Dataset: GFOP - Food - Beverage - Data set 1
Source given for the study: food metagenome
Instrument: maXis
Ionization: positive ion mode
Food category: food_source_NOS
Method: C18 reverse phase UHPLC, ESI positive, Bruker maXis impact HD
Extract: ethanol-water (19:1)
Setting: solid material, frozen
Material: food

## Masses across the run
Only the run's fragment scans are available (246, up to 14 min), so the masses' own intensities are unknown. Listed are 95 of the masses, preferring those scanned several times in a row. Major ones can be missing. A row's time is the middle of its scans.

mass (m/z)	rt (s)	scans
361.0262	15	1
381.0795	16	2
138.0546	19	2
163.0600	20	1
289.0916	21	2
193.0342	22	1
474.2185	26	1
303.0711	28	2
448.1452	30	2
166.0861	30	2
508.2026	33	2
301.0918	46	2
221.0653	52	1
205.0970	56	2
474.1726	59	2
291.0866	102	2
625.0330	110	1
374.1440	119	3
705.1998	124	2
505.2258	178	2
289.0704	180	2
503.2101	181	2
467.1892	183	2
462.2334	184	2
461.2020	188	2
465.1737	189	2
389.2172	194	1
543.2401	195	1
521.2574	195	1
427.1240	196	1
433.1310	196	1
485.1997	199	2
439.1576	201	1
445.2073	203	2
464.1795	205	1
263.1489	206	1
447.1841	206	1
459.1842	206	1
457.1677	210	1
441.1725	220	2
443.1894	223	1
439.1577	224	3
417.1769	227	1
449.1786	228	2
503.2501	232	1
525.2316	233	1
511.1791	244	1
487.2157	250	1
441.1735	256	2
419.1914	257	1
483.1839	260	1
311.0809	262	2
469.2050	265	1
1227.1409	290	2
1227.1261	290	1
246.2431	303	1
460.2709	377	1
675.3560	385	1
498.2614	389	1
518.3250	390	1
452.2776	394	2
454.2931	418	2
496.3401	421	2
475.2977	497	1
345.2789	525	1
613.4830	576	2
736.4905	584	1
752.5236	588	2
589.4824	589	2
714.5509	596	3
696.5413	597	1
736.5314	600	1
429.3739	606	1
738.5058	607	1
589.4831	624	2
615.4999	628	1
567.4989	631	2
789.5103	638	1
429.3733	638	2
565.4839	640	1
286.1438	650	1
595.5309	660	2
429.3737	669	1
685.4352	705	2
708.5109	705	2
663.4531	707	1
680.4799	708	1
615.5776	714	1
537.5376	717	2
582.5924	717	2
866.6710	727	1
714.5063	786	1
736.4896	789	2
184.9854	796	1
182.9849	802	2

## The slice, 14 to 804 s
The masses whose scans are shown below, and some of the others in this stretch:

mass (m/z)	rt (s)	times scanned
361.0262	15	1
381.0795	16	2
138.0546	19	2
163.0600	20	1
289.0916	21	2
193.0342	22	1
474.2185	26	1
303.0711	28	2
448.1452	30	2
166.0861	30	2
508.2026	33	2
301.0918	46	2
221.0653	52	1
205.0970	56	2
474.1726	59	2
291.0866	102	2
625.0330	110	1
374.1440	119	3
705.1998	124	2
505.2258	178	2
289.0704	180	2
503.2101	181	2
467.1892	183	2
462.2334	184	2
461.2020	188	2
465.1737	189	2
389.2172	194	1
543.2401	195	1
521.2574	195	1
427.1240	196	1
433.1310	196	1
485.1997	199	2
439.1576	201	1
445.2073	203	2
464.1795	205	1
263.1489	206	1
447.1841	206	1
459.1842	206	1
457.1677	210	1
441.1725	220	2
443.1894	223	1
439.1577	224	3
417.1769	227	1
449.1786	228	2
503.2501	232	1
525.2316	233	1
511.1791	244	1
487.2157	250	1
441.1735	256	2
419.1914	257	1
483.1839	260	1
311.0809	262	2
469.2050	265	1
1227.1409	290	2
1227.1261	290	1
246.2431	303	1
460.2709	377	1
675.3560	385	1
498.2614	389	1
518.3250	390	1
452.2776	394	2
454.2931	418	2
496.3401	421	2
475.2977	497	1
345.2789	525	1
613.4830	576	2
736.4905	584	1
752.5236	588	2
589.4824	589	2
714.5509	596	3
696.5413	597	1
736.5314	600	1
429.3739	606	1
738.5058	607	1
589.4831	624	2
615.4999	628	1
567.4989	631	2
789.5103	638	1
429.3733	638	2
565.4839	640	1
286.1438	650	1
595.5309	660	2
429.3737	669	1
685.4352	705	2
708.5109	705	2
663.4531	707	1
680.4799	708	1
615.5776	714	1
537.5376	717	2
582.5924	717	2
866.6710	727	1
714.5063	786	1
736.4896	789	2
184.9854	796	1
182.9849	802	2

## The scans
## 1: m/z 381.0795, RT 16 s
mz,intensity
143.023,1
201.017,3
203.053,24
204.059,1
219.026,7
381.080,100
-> Ion C15H18NaO10+, likely [M+Na]+ of C15H18O10; structure open. (p = 0.90).
Annotated peaks:
  381.080: precursor
  219.026: C9H8NaO5+ (loss of C6H10O5)
  203.053: C6H12NaO6+ (loss of C9H6O4)

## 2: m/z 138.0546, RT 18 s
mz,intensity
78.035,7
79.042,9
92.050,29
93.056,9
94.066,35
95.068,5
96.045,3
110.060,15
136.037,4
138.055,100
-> The ion is C7H8NO2+. (p = 1.00). Class: Pyridines and derivatives.
Annotated peaks:
  138.055: precursor
  110.060: C6H8NO+ (loss of CO)
  96.045: C5H6NO+ (loss of C2H2O)
  94.066: C6H8N+ (loss of CO2)
  92.050: C6H6N+ (loss of CH2O2)
  79.042: C5H5N+•

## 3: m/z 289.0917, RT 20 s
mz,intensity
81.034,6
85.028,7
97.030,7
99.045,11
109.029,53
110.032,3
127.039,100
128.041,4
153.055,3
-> The ion is C12H17O8+. (p = 1.00).
Annotated peaks:
  127.039: C6H7O3+ (loss of C6H10O5)
  109.029: C6H5O2+ (loss of C6H12O6)
  99.045: C5H7O2+ (loss of C7H10O6)
  85.028: C4H5O2+
  81.034: C5H5O+

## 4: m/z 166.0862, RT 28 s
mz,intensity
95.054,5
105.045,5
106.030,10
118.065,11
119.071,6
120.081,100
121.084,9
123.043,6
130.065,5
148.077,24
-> Ion C9H12NO2+, likely [M+H]+ of C9H11NO2; structure open. (p = 0.98).
Annotated peaks:
  148.077: C9H10NO+ (loss of H2O)
  130.065: C9H8N+ (loss of 2 H2O)
  120.081: C8H10N+ (loss of CH2O2)
  118.065: C8H8N+ (loss of CH4O2)
Ranked candidates for C9H11NO2 [M+H]+:
  Phenylalanine, NC(Cc1ccccc1)C(=O)O, p=11%
  not listed, p=89%

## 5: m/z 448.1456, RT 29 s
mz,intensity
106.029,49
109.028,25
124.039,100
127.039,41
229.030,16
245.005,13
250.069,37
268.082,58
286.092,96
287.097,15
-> Ion C18H26NO12+, likely [M+H]+ of C18H25NO12; structure open. (p = 0.98).
Annotated peaks:
  286.092: C12H16NO7+ (loss of C6H10O5)
  268.082: C12H14NO6+ (loss of C6H12O6)
  127.039: C6H7O3+
  124.039: C6H6NO2+
  109.028: C6H5O2+
  106.029: C6H4NO+
Ranked candidates for C18H25NO12 [M+H]+:
  O=C(OCC1OC(OC2(CO)OC(CO)C(O)C2O)C(O)C(O)C1O)c1cccnc1 (in silico), p=16%
  O=C(OCC1OC(OC2OC(CO)C(O)C(O)C2O)C(O)C(O)C1O)c1cccnc1 (in silico), p=5%
  not listed, p=79%

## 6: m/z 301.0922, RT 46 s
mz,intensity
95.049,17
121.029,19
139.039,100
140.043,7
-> Ion C13H17O8+, likely [M+H]+ of C13H16O8; structure open. (p = 0.97). Class: Organooxygen compounds.
Annotated peaks:
  139.039: C7H7O3+ (loss of C6H10O5)
  121.029: C7H5O2+ (loss of C6H12O6)
  95.049: C6H7O+
Ranked candidates for C13H16O8 [M+H]+:
  Benzoic acid + 1O, O-Hex, O=C(O)c1ccc(OC2OC(CO)C(O)C(O)C2O)cc1, p=10%
  1-(4-Hydroxybenzoyl)glucose, O=C(OC1OC(CO)C(O)C(O)C1O)c1ccc(O)cc1, p=9%
  not listed, p=81%

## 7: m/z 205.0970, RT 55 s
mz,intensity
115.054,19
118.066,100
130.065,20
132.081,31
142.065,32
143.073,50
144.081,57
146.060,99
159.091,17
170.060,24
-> [M+H]+, C11H12N2O2, NC(Cc1c[nH]c2ccccc12)C(=O)O, Tryptophan [level 2] Stereochemistry is not determined. Class: Organoheterocyclic compounds > Indoles and derivatives.
Annotated peaks:
  170.060: C11H8NO+ (loss of H2O + NH3)
  159.091: C10H11N2+ tryptophan immonium
  146.060: C9H8NO+ (loss of C2H5NO)
  144.081: C10H10N+ (loss of CH3NO2)
  143.073: C10H9N+•
  142.065: C10H8N+ (loss of CH5NO2)
  132.081: C9H10N+ (loss of C2H3NO2)
  130.065: C9H8N+ indolylmethyl (quinolinium)
  118.066: C8H8N+ (loss of C3H5NO2)
  115.054: C9H7+ (loss of C2H6N2O2)

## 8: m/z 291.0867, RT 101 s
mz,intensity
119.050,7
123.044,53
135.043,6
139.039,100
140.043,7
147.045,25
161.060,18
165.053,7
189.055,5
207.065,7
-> [M+H]+, C15H14O6, Oc1cc(O)c2c(c1)OC(c1ccc(O)c(O)c1)C(O)C2, epicatechin [level 2] Alternative with the same formula: 3`,4,4`,5,7-Pentahydroxyflavan (Oc1cc(O)c2c(c1)OC(c1ccc(O)c(O)c1)CC2O). Compound class: Phenylpropanoids and polyketides / Flavonoids.
Annotated peaks:
  207.065: C11H11O4+ (loss of C4H4O2)
  189.055: C11H9O3+ (loss of C4H6O3)
  161.060: C10H9O2+ (loss of C5H6O4)
  147.045: C9H7O2+ (loss of C6H8O4)
  139.039: C7H7O3+ (loss of C8H8O3)
  123.044: C7H7O2+ (loss of C8H8O4)

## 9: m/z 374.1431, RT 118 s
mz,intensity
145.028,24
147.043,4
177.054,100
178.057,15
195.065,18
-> [M+NH4]+ of C16H20O9; a weak lead is COc1cc(C=CC(=O)O)ccc1OC1OC(CO)C(O)C(O)C1O or something close to it. (p = 0.52). Class: Organooxygen compounds.
Annotated peaks:
  195.065: C10H11O4+ (loss of C6H13NO5)
  177.054: C10H9O3+ (loss of C6H15NO6)
  145.028: C9H5O2+
Ranked candidates for C16H20O9 [M+NH4]+:
  COc1cc(C=CC(=O)O)ccc1OC1OC(CO)C(O)C(O)C1O, p=47%
  Feruloyl Hexoside, COc1cc(C=CC(=O)OC2OC(CO)C(O)C(O)C2O)ccc1O, p=12%
  not listed, p=41%

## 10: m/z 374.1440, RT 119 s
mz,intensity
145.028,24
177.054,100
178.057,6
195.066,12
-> [M+NH4]+ of C16H20O9; a weak lead is COc1cc(C=CC(=O)O)ccc1OC1OC(CO)C(O)C(O)C1O or something close to it. (p = 0.53). Class: Organooxygen compounds.
Annotated peaks:
  195.066: C10H11O4+ (loss of C6H13NO5)
  177.054: C10H9O3+ (loss of C6H15NO6)
  145.028: C9H5O2+
Ranked candidates for C16H20O9 [M+NH4]+:
  COc1cc(C=CC(=O)O)ccc1OC1OC(CO)C(O)C(O)C1O, p=47%
  Feruloyl Hexoside, COc1cc(C=CC(=O)OC2OC(CO)C(O)C(O)C2O)ccc1O, p=12%
  not listed, p=41%

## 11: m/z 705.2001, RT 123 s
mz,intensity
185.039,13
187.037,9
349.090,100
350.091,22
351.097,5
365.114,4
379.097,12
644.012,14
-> Best ion formula, uncertain: C31H38NaO17+. (p = 0.60).
Annotated peaks:
  379.097: C25H15O4+
  349.090: C15H18NaO8+
  187.037: C9H8NaO3+

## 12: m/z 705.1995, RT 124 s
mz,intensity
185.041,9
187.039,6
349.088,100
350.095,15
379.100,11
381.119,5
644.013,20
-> Best ion formula, uncertain: C31H38NaO17+. (p = 0.60).
Annotated peaks:
  381.119: C18H21O9+
  379.100: C16H20NaO9+
  350.095: C24H14O3+•
  349.088: C15H18NaO8+
  187.039: C11H7O3+
  185.041: C6H10NaO5+

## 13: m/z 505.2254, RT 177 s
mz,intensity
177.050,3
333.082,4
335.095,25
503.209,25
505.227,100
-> Ion C21H38NaO12+, likely [M+Na]+ of C21H38O12; structure open.

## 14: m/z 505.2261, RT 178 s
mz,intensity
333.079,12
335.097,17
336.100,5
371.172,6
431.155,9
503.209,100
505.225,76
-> Ion C21H38NaO12+, likely [M+Na]+ of C21H38O12; structure open.

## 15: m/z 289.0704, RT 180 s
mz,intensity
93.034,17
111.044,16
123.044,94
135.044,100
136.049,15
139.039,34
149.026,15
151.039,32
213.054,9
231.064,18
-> Ion C15H13O6+, likely [M+H]+ of C15H12O6; structure open. (p = 0.94).
Annotated peaks:
  213.054: C13H9O3+ (loss of C2H4O3)
  151.039: C8H7O3+ (loss of C7H6O3)
  139.039: C7H7O3+ (loss of C8H6O3)
  135.044: C8H7O2+ (loss of C7H6O4)
  123.044: C7H7O2+ (loss of C8H6O4)
  111.044: C6H7O2+ (loss of C9H6O4)
  93.034: C6H5O+ (loss of C9H8O5)
Ranked candidates for C15H12O6 [M+H]+:
  2-(3,4-dihydroxyphenyl)-2H-chromene-3,5,7-triol, OC1=Cc2c(O)cc(O)cc2OC1c1ccc(O)c(O)c1, p=12%
  Oc1ccc2c(c1)OC1c3c(O)cc(O)cc3OC2C1O, p=6%
  2-(2,6-dihydroxyphenyl)-5,7-dihydroxy-4H-chromen-3-one, O=C1Cc2c(O)cc(O)cc2OC1c1c(O)cccc1O, p=5%
  not listed, p=77%

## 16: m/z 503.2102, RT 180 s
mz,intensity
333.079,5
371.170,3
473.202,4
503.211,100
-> Best ion formula, uncertain: C21H36NaO12+. (p = 0.77).
Annotated peaks:
  503.211: precursor
  371.170: C18H27O8+
  333.079: C11H18NaO10+ (loss of C10H18O2)

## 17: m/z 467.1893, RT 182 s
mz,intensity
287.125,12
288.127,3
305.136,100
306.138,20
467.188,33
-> Ion C21H32NaO10+, likely [M+Na]+ of C21H32O10; structure open. (p = 0.98).
Annotated peaks:
  467.188: precursor
  305.136: C15H22NaO5+ (loss of C6H10O5)
  287.125: C15H20NaO4+ (loss of C6H12O6)

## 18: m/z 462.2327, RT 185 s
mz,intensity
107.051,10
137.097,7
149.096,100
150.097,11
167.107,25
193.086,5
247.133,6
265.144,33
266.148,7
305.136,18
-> Appears at about the same time as scan 17, and the two masses fit one molecule, C21H32O10, as [M+Na]+ there and [M+NH4]+ here. The ion is then C21H36NO10+.
Annotated peaks:
  265.144: C15H21O4+ (loss of C6H15NO6)
  247.133: C15H19O3+
  193.086: C11H13O3+
  167.107: C10H15O2+
  149.096: C10H13O+
  137.097: C9H13O+

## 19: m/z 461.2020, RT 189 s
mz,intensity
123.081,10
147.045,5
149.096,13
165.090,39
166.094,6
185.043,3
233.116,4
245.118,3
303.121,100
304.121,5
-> The ion is C21H33O11+. A better scan would help confirm this. Some main peaks are unassigned, so the spectrum may be mixed.

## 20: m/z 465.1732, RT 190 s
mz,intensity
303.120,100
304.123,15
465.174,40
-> Ion C21H30NaO10+, likely [M+Na]+ of C21H30O10; structure open. A better scan would help confirm this. (p = 0.92).
Annotated peaks:
  465.174: precursor
  303.120: C15H20NaO5+ (loss of C6H10O5)

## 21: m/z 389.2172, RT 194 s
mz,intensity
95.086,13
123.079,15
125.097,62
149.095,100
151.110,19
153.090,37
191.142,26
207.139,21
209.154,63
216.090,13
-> Ion C19H33O8+, likely [M+H]+ of C19H32O8; structure open. (p = 0.91). Class: Fatty Acyls. A better scan would help confirm this.
Annotated peaks:
  209.154: C13H21O2+ (loss of C6H12O6)
  149.095: C10H13O+
  125.097: C8H13O+
  95.086: C7H11+

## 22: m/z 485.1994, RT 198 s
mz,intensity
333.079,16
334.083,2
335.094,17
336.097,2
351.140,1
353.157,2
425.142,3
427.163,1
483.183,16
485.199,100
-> Ion C21H34NaO11+, likely [M+Na]+ of C21H34O11; structure open. (p = 0.98).
Annotated peaks:
  485.199: precursor
  425.142: C18H26NaO10+ (loss of C3H8O)
  353.157: C16H26NaO7+ (loss of C5H8O4)
  335.094: C11H20NaO10+ (loss of C10H14O)
  333.079: C11H18NaO10+ (loss of C10H16O)

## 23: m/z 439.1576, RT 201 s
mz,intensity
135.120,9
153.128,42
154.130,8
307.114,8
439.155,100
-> Ion C19H28NaO10+, likely [M+Na]+ of C19H28O10; structure open. (p = 0.84). Class: Organooxygen compounds. A better scan would help confirm this.
Annotated peaks:
  439.155: precursor
  307.114: C14H20NaO6+ (loss of C5H8O4)
  153.128: C10H17O+

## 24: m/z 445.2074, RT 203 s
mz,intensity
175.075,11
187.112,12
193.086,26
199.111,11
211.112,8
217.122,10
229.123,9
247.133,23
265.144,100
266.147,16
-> [M+H]+ of C21H32O10; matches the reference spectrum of CC(C=CC1(O)C2(C)COC1(C)CC(OC1OC(CO)C(O)C(O)C1O)C2)=CC(=O)O. Stereochemistry is not determined. (Lipids and lipid-like molecules / Prenol lipids).
Annotated peaks:
  265.144: C15H21O4+ (loss of C6H12O6)
  247.133: C15H19O3+ (loss of C6H14O7)
  229.123: C15H17O2+
  217.122: C14H17O2+
  211.112: C15H15O+
  199.111: C14H15O+
  193.086: C11H13O3+
  187.112: C13H15O+
  175.075: C11H11O2+

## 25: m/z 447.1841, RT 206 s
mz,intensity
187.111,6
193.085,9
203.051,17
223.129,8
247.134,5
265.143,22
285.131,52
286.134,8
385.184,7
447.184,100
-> Ion C18H32NaO11+, likely [M+Na]+ of C18H32O11; structure open. A better scan would help confirm this. (p = 0.91).
Annotated peaks:
  447.184: precursor
  385.184: C17H30NaO8+ (loss of CH2O3)
  285.131: C12H22NaO6+ (loss of C6H10O5)
  265.143: C15H21O4+
  247.134: C15H19O3+
  187.111: C13H15O+

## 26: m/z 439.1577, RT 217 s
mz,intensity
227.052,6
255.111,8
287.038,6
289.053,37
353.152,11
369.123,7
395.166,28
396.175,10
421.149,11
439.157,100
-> Best ion formula, uncertain: C19H28NaO10+. (p = 0.52).
Annotated peaks:
  439.157: precursor
  395.166: C18H28NaO8+ (loss of CO2)
  289.053: C9H14NaO9+ (loss of C10H14O)
  287.038: C9H12NaO9+ (loss of C10H16O)

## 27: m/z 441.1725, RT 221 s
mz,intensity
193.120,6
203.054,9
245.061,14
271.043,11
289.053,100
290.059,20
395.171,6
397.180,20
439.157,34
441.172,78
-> Ion C19H30NaO10+, likely [M+Na]+ of C19H30O10; structure open. (p = 0.98).
Annotated peaks:
  441.172: precursor
  289.053: C9H14NaO9+ (loss of C10H16O)
  271.043: C9H12NaO8+ (loss of C10H18O2)
  203.054: C8H11O6+
  193.120: C10H18NaO2+

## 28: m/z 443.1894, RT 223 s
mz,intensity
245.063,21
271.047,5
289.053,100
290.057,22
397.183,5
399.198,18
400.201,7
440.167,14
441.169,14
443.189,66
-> Best ion formula, uncertain: C19H32NaO10+. (p = 0.80).
Annotated peaks:
  443.189: precursor
  399.198: C18H32NaO8+ (loss of CO2)
  397.183: C18H30NaO8+ (loss of CH2O2)
  289.053: C9H14NaO9+ (loss of C10H18O)
  245.063: C8H14NaO7+ (loss of C11H18O3)

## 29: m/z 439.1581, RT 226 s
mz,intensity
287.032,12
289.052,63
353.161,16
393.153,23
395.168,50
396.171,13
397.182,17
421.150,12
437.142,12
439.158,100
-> Ion C19H28NaO10+, likely [M+Na]+ of C19H28O10; structure open. (p = 0.90).
Annotated peaks:
  439.158: precursor
  395.168: C18H28NaO8+ (loss of CO2)
  393.153: C18H26NaO8+ (loss of CH2O2)
  353.161: C18H25O7+ (loss of CH3NaO3)
  289.052: C9H14NaO9+ (loss of C10H14O)

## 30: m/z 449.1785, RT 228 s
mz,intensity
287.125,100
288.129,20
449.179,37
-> Ion C21H30NaO9+, likely [M+Na]+ of C21H30O9; structure open. (p = 0.93).
Annotated peaks:
  449.179: precursor
  287.125: C15H20NaO4+ (loss of C6H10O5)

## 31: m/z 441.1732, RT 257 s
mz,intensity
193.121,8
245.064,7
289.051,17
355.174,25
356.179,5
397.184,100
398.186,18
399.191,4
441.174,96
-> Ion C19H30NaO10+, likely [M+Na]+ of C19H30O10; structure open. (p = 0.92).
Annotated peaks:
  441.174: precursor
  397.184: C18H30NaO8+ (loss of CO2)
  245.064: C8H14NaO7+ (loss of C11H16O3)
  193.121: C10H18NaO2+

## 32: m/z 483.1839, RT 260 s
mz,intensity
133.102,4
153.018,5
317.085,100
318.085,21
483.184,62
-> Ion C21H32NaO11+, likely [M+Na]+ of C21H32O11; structure open. This ion alone may not settle the call. (p = 0.75).
Annotated peaks:
  483.184: precursor
  317.085: C11H18NaO9+ (loss of C10H14O2)
  153.018: C7H5O4+
  133.102: C10H13+

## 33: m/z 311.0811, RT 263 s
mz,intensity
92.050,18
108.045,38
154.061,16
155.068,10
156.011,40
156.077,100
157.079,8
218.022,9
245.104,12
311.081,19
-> Likely Sulfadimethoxine, COc1cc(NS(=O)(=O)c2ccc(N)cc2)nc(OC)n1 (C12H14N4O4S, [M+H]+). (p = 0.79). Class: Benzene and substituted derivatives.
Annotated peaks:
  311.081: precursor
  245.104: C12H13N4O2+ (loss of H2O2S)
  156.077: C6H10N3O2+ (loss of C6H5NO2S)
  156.011: C6H6NO2S+ (loss of C6H9N3O2)
  155.068: C6H9N3O2+•
  154.061: C6H8N3O2+ (loss of C6H7NO2S)
  108.045: C6H6NO+
  92.050: C6H6N+
Ranked candidates for C12H14N4O4S [M+H]+:
  Sulfadimethoxine, COc1cc(NS(=O)(=O)c2ccc(N)cc2)nc(OC)n1, p=79%
  sulphamoprine, COc1cc(OC)nc(NS(=O)(=O)c2ccc(N)cc2)n1, p=9%
  Sulfadoxine, COc1ncnc(NS(=O)(=O)c2ccc(N)cc2)c1OC, p=5%
  not listed, p=7%

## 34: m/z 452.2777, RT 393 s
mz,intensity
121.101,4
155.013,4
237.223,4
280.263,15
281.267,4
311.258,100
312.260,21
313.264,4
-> Fragments are those of a lysophosphatidylethanolamine. Mass fits LPE 16:1, C21H42NO7P, as [M+H]+.
Annotated peaks:
  311.258: C19H35O3+ (loss of C2H8NO4P)
  280.263: C18H34NO+ (loss of C3H9O6P)

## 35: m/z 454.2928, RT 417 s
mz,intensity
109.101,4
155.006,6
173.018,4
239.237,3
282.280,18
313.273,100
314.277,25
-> Lipid: LPE 16:0 (C21H44NO7P, [M+H]+).
Annotated peaks:
  313.273: C19H37O3+ (loss of C2H8NO4P)
  282.280: C18H36NO+ (loss of C3H9O6P)

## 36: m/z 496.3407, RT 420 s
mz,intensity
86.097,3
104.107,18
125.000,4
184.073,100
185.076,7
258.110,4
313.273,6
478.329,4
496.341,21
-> Level 3: LPC 16:0 | C24H50NO7P | [M+H]+.
Annotated peaks:
  496.341: precursor
  478.329: C24H49NO6P+ (loss of H2O)
  313.273: C19H37O3+ (loss of C5H14NO4P)
  258.110: C8H21NO6P+
  184.073: C5H15NO4P+
  104.107: C5H14NO+

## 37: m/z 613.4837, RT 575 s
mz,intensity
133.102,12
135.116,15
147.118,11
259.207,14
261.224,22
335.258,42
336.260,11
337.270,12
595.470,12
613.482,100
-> Ion C39H65O5+, likely [M+H]+ of C39H64O5; structure open. (p = 0.93). Class: Glycerolipids.
Annotated peaks:
  613.482: precursor
  595.470: C39H63O4+ (loss of H2O)
  335.258: C21H35O3+
  259.207: C18H27O+
  135.116: C10H15+
  133.102: C10H13+

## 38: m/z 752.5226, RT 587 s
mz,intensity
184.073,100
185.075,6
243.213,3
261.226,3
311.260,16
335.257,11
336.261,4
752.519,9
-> [M+H]+ of PC 34:5, C42H74NO8P (rule-based lipid annotation).
Annotated peaks:
  752.519: precursor
  335.257: C21H35O3+
  311.260: C22H33N+•
  184.073: C5H15NO4P+

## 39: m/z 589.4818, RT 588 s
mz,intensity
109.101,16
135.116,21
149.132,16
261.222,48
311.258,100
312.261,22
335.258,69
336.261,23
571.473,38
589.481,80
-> The ion is C37H65O5+. (p = 1.00). Class: Glycerolipids.
Annotated peaks:
  589.481: precursor
  571.473: C37H63O4+ (loss of H2O)
  335.258: C21H35O3+
  311.258: C19H35O3+
  261.222: C18H29O+
  149.132: C11H17+
  135.116: C10H15+
  109.101: C8H13+

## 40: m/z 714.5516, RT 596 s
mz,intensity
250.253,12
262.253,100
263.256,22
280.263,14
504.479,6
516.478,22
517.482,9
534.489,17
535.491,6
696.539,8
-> A weak lead: HexCer 34:2;O3, C40H75NO9, [M+H]+. (p = 0.53).
Annotated peaks:
  696.539: C40H74NO8+ (loss of H2O)
  534.489: C34H64NO3+ (loss of C6H12O6)
  516.478: C34H62NO2+ (loss of C6H14O7)
  504.479: C33H62NO2+
  280.263: C18H34NO+
  262.253: C18H32N+
  250.253: C17H32N+

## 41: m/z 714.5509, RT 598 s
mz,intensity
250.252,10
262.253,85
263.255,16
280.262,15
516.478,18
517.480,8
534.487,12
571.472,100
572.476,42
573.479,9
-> A weak lead: HexCer 34:2;O3, C40H75NO9, [M+H]+. (p = 0.57).
Annotated peaks:
  571.472: C37H63O4+
  534.487: C34H64NO3+ (loss of C6H12O6)
  516.478: C34H62NO2+ (loss of C6H14O7)
  280.262: C18H34NO+
  262.253: C18H32N+
  250.252: C17H32N+

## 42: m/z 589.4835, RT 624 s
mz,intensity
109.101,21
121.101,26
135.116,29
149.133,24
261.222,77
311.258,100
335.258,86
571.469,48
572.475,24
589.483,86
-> The ion is C37H65O5+. (p = 1.00). Class: Glycerolipids.
Annotated peaks:
  589.483: precursor
  335.258: C21H35O3+
  311.258: C19H35O3+
  261.222: C18H29O+
  149.133: C11H17+
  135.116: C10H15+
  121.101: C9H13+
  109.101: C8H13+

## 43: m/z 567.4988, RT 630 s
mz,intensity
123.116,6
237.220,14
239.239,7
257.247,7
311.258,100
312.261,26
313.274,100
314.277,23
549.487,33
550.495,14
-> Ion C35H67O5+, likely [M+H]+ of C35H66O5; structure open. (p = 1.00). Class: Glycerolipids.
Annotated peaks:
  549.487: C35H65O4+ (loss of H2O)
  313.274: C19H37O3+
  311.258: C19H35O3+
  257.247: C16H33O2+
  123.116: C9H15+

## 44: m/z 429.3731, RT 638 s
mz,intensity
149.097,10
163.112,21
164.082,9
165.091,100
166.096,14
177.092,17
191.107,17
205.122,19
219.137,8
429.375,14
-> The ion is C29H49O2+. (p = 0.98). Class: Prenol lipids.
Annotated peaks:
  429.375: precursor
  219.137: C14H19O2+
  205.122: C13H17O2+
  191.107: C12H15O2+
  165.091: C10H13O2+
  163.112: C11H15O+
  149.097: C10H13O+
Ranked candidates for C29H48O2 [M+H]+:
  Cc1c(C)c2c(c(C)c1O)CCC(C)(C=CCC(C)CCCC(C)CCCC(C)C)O2, p=26%
  not listed, p=74%

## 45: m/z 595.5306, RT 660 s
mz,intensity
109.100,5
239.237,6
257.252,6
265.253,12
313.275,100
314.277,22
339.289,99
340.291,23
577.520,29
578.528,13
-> Best ion formula, uncertain: C37H71O5+.
Annotated peaks:
  577.520: C37H69O4+ (loss of H2O)
  339.289: C21H39O3+
  313.275: C19H37O3+
  265.253: C18H33O+
  239.237: C16H31O+
  109.100: C8H13+

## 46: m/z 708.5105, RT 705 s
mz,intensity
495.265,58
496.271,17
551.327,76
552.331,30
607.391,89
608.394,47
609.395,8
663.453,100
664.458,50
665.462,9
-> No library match. Ranked ion formulas (unconfirmed): C37H76NO7P2+ 0.15. Losses from the precursor: C2H7N to 663.453.

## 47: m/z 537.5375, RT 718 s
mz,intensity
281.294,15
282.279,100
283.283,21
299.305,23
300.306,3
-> [M+H]+ of C34H68N2O2; a weak lead is N-[2-(hexadecanoylamino)ethyl]hexadecanamide, CCCCCCCCCCCCCCCC(=O)NCCNC(=O)CCCCCCCCCCCCCCC or something close to it. (p = 0.68). Class: Fatty Acyls.
Annotated peaks:
  299.305: C18H39N2O+
  282.279: C18H36NO+
  281.294: C18H37N2+

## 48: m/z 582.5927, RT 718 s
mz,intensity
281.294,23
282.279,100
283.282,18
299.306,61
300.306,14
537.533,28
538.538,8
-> Likely N-[2-(hexadecanoylamino)ethyl]octadecanamide, CCCCCCCCCCCCCCCCCC(=O)NCCNC(=O)CCCCCCCCCCCCCCC or a close isomer (C36H72N2O2, [M+NH4]+). (p = 0.71).
Annotated peaks:
  537.533: C34H69N2O2+ (loss of C2H7N)
  299.306: C18H39N2O+
  282.279: C18H36NO+

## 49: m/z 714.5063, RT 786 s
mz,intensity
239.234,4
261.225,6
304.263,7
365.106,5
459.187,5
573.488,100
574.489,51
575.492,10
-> phosphatidylethanolamine; PE 34:3; C39H72NO8P; [M+H]+. Sum composition; the individual chains are not resolved.
Annotated peaks:
  573.488: C37H65O4+ (loss of C2H8NO4P)
  304.263: C20H34NO+

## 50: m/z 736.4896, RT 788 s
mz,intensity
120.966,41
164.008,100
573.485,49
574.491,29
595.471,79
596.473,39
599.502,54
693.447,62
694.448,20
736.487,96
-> Comes out with scan 49, and the two masses fit one molecule, C39H72NO8P, as [M+H]+ there and [M+Na]+ here. So this ion is probably C39H72NNaO8P+.
Annotated peaks:
  736.487: precursor
  693.447: C37H67NaO8P+ (loss of C2H5N)
  599.502: C37H68NaO4+ (loss of C2H4NO4P)
  573.485: C35H66NaO4+ (loss of C4H6NO4P)
  164.008: C2H8NNaO4P+

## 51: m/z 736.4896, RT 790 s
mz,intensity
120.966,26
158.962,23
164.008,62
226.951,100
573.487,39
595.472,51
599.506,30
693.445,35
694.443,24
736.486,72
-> Elutes with scan 49, and the two masses fit one molecule, C39H72NO8P, as [M+H]+ there and [M+Na]+ here. So this ion is probably C39H72NNaO8P+.
Annotated peaks:
  736.486: precursor
  694.443: C36H66NNaO8P+ (loss of C3H6)
  693.445: C37H67NaO8P+ (loss of C2H5N)
  164.008: C2H8NNaO4P+

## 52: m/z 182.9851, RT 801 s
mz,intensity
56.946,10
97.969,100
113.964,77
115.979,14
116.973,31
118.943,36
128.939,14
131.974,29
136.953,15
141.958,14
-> Likely inorganic or metal-containing ion. (p = 0.80)

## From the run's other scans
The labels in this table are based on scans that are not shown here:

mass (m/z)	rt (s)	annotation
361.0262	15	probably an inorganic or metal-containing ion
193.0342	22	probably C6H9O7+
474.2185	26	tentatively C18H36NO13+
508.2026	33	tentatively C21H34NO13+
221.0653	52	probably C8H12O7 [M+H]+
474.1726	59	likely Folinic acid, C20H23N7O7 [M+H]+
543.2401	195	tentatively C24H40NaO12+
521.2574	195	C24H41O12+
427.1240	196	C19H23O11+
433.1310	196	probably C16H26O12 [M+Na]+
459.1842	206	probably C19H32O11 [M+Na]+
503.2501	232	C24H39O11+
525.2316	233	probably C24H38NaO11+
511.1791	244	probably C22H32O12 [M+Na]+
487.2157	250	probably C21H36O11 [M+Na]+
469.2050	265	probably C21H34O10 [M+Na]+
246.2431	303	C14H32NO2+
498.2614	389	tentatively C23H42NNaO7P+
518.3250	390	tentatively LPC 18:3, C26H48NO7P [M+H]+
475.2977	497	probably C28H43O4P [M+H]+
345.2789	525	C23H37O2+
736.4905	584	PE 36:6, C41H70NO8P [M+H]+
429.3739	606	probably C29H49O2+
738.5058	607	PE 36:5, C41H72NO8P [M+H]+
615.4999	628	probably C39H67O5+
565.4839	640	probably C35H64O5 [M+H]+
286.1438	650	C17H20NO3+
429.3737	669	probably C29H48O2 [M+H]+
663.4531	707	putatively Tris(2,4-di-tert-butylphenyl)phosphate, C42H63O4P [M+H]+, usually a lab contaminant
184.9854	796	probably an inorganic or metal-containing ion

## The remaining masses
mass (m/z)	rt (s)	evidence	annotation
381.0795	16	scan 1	probably C15H18O10 [M+Na]+
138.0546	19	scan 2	C7H8NO2+
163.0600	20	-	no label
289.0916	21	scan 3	C12H17O8+
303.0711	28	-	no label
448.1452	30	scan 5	probably C18H25NO12 [M+H]+
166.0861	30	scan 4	probably C9H11NO2 [M+H]+
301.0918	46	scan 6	probably C13H16O8 [M+H]+
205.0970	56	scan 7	putatively Tryptophan, C11H12N2O2 [M+H]+
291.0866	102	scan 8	putatively epicatechin or an isomer, C15H14O6 [M+H]+
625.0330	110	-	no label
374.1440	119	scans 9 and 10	tentatively COc1cc(C=CC(=O)O)ccc1OC1OC(CO)C(O)C(O)C1O or an isomer, C16H20O9 [M+NH4]+
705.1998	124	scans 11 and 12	tentatively C31H38NaO17+
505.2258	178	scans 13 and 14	probably C21H38O12 [M+Na]+
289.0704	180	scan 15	probably C15H12O6 [M+H]+
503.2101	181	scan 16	tentatively C21H36NaO12+
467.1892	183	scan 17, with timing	probably [M+Na]+ of the molecule that gives 462.2334 (C21H32O10)
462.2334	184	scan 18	probably C21H32O10 [M+NH4]+
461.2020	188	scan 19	probably C21H33O11+ (the spectrum may be mixed)
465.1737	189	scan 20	probably C21H30O10 [M+Na]+
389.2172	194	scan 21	probably C19H32O8 [M+H]+
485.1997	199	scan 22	probably C21H34O11 [M+Na]+
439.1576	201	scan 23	probably C19H28O10 [M+Na]+
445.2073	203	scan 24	putatively CC(C=CC1(O)C2(C)COC1(C)CC(OC1OC(CO)C(O)C(O)C1O)C2)=CC(=O)O or an isomer, C21H32O10 [M+H]+
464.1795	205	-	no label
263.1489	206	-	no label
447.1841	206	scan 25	probably C18H32O11 [M+Na]+
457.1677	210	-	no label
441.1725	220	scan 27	probably C19H30O10 [M+Na]+
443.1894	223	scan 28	tentatively C19H32NaO10+
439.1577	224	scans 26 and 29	probably C19H28O10 [M+Na]+
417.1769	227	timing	probably [M+H]+ of the molecule that gives 439.1577 (C19H28O10)
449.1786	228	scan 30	probably C21H30O9 [M+Na]+
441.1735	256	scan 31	probably C19H30O10 [M+Na]+
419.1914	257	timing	probably [M+H]+ of the molecule that gives 441.1735 (C19H30O10)
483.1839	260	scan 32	probably C21H32O11 [M+Na]+
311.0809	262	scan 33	likely Sulfadimethoxine, C12H14N4O4S [M+H]+, often an added standard
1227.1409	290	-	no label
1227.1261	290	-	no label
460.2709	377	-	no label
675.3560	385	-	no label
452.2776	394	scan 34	LPE 16:1, C21H42NO7P [M+H]+
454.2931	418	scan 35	LPE 16:0, C21H44NO7P [M+H]+
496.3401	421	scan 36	LPC 16:0, C24H50NO7P [M+H]+
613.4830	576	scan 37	probably C39H64O5 [M+H]+
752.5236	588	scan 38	PC 34:5, C42H74NO8P [M+H]+
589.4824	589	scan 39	C37H65O5+
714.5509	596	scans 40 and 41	tentatively HexCer 34:2;O3, C40H75NO9 [M+H]+
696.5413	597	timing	probably [M+H-H2O]+ of the molecule that gives 714.5509 (tentatively HexCer 34:2;O3)
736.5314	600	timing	probably [M+Na]+ of the molecule that gives 714.5509 (tentatively HexCer 34:2;O3)
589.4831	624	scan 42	C37H65O5+
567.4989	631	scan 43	probably C35H66O5 [M+H]+
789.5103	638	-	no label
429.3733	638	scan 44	C29H49O2+
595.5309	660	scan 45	tentatively C37H71O5+
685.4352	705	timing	probably [M+Na]+ of the molecule that gives 663.4531 (putatively Tris(2,4-di-tert-butylphenyl)phosphate), usually a lab contaminant
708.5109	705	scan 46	no label
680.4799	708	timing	probably [M+NH4]+ of the molecule that gives 663.4531 (putatively Tris(2,4-di-tert-butylphenyl)phosphate), usually a lab contaminant
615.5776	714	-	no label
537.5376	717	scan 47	tentatively N-[2-(hexadecanoylamino)ethyl]hexadecanamide or an isomer, C34H68N2O2 [M+H]+, usually a lab contaminant
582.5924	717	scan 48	likely N-[2-(hexadecanoylamino)ethyl]octadecanamide or an isomer, C36H72N2O2 [M+NH4]+, usually a lab contaminant
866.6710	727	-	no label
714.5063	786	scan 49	PE 34:3, C39H72NO8P [M+H]+
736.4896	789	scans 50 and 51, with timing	probably [M+Na]+ of the molecule that gives 714.5063 (PE 34:3)
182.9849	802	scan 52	probably an inorganic or metal-containing ion

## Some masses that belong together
- At 184 s, 2 masses probably come from one molecule, C21H32O10: 462.2334 [M+NH4]+ and 467.1892 [M+Na]+.
- At 224 s, 2 masses probably come from one molecule, C19H28O10: 439.1577 [M+Na]+ and 417.1769 [M+H]+.
- At 256 s, 2 masses probably come from one molecule, C19H30O10: 441.1735 [M+Na]+ and 419.1914 [M+H]+.
- At 596 s, 3 masses probably come from one molecule, tentatively HexCer 34:2;O3 (C40H75NO9): 714.5509 [M+H]+, 736.5314 [M+Na]+ and 696.5413 [M+H-H2O]+.
- At 707 s, 3 masses probably come from one molecule, putatively Tris(2,4-di-tert-butylphenyl)phosphate (C42H63O4P), usually a lab contaminant: 663.4531 [M+H]+, 685.4352 [M+Na]+ and 680.4799 [M+NH4]+.
- At 786 s, 2 masses probably come from one molecule, PE 34:3 (C39H72NO8P): 714.5063 [M+H]+ and 736.4896 [M+Na]+.